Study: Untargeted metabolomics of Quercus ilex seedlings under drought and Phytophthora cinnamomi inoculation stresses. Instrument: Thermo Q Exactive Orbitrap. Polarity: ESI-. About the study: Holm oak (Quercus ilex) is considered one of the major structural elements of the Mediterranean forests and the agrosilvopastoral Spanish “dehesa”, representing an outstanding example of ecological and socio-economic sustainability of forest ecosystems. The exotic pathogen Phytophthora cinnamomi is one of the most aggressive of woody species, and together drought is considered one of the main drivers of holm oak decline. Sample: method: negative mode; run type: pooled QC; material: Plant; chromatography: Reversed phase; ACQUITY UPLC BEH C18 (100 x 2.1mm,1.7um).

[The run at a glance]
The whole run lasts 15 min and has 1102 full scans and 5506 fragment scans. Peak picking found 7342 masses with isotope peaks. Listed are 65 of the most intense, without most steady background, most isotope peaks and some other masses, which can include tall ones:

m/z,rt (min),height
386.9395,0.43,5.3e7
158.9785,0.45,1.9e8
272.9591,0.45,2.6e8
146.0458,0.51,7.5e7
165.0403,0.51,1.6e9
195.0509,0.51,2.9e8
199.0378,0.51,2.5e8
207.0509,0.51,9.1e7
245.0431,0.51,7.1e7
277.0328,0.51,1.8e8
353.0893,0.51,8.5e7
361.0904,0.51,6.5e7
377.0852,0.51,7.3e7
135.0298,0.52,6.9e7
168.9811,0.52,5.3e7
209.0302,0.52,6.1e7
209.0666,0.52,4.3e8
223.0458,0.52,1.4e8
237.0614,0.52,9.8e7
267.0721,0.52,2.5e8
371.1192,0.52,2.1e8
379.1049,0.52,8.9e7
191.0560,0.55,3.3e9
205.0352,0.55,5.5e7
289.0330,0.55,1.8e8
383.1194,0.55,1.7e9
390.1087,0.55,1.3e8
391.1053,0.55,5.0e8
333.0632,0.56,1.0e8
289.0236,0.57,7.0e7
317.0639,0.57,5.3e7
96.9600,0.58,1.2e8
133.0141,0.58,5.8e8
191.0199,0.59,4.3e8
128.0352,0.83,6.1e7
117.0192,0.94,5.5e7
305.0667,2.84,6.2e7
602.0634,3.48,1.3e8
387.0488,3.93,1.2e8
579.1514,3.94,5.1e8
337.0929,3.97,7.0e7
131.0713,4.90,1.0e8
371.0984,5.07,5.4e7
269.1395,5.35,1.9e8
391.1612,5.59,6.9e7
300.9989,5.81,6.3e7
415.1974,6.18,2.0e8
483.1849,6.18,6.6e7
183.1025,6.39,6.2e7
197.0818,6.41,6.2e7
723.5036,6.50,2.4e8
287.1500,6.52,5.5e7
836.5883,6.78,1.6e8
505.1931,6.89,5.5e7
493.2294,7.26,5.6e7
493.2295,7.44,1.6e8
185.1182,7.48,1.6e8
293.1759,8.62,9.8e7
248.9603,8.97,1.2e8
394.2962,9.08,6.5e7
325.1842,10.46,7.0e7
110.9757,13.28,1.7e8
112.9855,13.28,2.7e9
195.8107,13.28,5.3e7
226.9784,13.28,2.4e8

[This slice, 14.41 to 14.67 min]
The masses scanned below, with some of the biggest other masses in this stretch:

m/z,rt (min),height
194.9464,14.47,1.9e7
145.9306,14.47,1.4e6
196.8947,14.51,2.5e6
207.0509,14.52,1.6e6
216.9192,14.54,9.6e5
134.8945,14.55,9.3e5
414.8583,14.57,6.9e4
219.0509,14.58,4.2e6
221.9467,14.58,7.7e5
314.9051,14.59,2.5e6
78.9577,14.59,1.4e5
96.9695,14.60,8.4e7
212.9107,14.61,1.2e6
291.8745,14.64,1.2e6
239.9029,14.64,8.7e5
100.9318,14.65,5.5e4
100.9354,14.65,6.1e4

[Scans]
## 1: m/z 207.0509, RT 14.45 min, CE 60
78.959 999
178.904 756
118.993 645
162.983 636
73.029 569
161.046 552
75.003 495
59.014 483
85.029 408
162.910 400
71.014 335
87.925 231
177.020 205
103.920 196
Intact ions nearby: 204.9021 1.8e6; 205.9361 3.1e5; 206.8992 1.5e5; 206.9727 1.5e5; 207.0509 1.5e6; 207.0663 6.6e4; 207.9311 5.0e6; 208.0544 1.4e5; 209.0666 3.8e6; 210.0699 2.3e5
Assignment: Composition C7H11O7-; not identified further. Some main peaks are unassigned, so the spectrum may be mixed.

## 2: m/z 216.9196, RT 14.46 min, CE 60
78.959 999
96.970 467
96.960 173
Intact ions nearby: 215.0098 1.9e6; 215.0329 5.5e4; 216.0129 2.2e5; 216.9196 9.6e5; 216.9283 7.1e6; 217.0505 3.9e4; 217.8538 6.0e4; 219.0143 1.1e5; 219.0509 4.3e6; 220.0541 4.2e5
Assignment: Likely inorganic or metal-containing ion. (p = 0.80) The spectrum may be mixed.

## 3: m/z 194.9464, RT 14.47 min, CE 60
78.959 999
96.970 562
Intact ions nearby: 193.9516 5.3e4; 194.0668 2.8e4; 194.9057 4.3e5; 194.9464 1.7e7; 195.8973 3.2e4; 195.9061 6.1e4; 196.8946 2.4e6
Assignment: Likely inorganic or metal-containing ion. (p = 0.80)

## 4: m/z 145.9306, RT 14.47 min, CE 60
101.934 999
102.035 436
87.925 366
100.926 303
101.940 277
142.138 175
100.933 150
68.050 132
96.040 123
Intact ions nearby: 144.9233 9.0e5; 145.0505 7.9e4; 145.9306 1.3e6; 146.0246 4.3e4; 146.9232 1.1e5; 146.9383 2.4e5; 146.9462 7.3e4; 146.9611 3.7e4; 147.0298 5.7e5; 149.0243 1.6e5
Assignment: Likely inorganic or metal-containing ion. (p = 0.80)

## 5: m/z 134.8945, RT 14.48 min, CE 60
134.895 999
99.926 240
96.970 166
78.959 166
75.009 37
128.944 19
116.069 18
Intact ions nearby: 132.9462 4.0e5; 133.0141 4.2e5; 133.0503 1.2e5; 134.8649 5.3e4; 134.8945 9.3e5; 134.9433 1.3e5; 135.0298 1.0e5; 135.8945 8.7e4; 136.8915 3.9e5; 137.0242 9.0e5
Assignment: Likely inorganic or metal-containing ion. (p = 0.80)

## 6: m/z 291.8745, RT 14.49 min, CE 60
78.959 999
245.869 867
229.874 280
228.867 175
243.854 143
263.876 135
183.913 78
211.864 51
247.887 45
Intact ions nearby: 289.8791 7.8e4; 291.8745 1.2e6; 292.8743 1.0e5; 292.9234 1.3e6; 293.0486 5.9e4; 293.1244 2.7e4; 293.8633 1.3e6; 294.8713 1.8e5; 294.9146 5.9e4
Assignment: Likely inorganic or metal-containing ion. (p = 0.80)

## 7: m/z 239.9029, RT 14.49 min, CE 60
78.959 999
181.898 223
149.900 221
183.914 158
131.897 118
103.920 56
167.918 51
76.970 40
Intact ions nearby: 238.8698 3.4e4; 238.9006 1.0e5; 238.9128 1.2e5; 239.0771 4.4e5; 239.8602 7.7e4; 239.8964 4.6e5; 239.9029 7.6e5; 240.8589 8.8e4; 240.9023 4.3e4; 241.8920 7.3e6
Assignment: Likely inorganic or metal-containing ion. (p = 0.80)

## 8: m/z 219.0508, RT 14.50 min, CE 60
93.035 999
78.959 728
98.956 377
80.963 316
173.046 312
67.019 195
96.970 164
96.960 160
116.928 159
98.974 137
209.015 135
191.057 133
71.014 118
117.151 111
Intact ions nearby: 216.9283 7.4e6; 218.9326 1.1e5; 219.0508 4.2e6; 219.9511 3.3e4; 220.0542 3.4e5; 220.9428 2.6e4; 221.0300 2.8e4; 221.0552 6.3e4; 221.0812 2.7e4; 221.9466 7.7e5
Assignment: Composition C8H11O7-; not identified further. Some main peaks are unassigned, so the spectrum may be mixed.

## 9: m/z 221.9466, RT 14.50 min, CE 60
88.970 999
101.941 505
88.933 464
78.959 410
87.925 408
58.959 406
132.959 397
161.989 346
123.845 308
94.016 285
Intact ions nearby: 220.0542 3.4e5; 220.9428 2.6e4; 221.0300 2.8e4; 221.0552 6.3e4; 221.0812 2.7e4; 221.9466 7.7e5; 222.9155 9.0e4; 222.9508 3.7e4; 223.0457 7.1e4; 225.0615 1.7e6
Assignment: Likely inorganic or metal-containing ion. (p = 0.80)

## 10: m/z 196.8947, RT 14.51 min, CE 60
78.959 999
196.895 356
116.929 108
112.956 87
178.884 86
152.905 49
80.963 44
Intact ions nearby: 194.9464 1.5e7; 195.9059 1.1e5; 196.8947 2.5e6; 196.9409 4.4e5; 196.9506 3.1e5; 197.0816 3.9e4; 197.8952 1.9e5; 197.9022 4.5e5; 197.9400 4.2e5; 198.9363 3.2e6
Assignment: Likely inorganic or metal-containing ion. (p = 0.80)

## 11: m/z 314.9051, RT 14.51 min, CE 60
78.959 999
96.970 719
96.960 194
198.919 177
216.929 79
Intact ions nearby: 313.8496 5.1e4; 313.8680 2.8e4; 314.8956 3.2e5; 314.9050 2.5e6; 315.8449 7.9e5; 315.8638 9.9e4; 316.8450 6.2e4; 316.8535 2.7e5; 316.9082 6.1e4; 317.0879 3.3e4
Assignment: Likely inorganic or metal-containing ion. (p = 0.80)

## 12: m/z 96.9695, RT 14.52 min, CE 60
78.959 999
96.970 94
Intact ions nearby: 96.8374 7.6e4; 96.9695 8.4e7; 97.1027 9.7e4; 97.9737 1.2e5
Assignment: Tentative composition H2O4P-. Another ion of the same compound would help confirm this. (p = 0.76).
Peak formulas, by exact mass: 78.959 = O3P- (loss of H2O); 96.970 = H2O4P- precursor

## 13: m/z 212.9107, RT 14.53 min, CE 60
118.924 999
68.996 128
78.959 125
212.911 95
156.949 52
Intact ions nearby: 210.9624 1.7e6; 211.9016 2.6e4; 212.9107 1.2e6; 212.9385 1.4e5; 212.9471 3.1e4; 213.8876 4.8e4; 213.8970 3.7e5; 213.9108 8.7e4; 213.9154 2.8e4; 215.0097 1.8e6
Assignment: Likely inorganic or metal-containing ion. (p = 0.80)

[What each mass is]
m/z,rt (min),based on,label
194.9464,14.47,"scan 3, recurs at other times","probably an inorganic or metal-containing ion (perhaps background, or a peak's tail)"
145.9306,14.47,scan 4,probably an inorganic or metal-containing ion
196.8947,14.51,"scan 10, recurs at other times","probably an inorganic or metal-containing ion (perhaps background, or a peak's tail)"
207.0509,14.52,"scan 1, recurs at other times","probably C7H11O7- (the spectrum may be mixed) (perhaps background, or a peak's tail)"
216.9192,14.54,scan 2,probably an inorganic or metal-containing ion
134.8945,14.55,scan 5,probably an inorganic or metal-containing ion
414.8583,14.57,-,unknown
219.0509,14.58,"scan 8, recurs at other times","probably C8H11O7- (the spectrum may be mixed) (perhaps background, or a peak's tail)"
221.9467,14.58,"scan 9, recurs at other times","probably an inorganic or metal-containing ion (perhaps background, or a peak's tail)"
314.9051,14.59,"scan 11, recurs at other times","probably an inorganic or metal-containing ion (perhaps background, or a peak's tail)"
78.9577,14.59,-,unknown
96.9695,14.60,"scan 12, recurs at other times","tentatively H2O4P- (perhaps background, or a peak's tail)"
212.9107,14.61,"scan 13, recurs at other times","probably an inorganic or metal-containing ion (perhaps background, or a peak's tail)"
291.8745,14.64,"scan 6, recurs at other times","probably an inorganic or metal-containing ion (perhaps background, or a peak's tail)"
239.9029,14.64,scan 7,probably an inorganic or metal-containing ion
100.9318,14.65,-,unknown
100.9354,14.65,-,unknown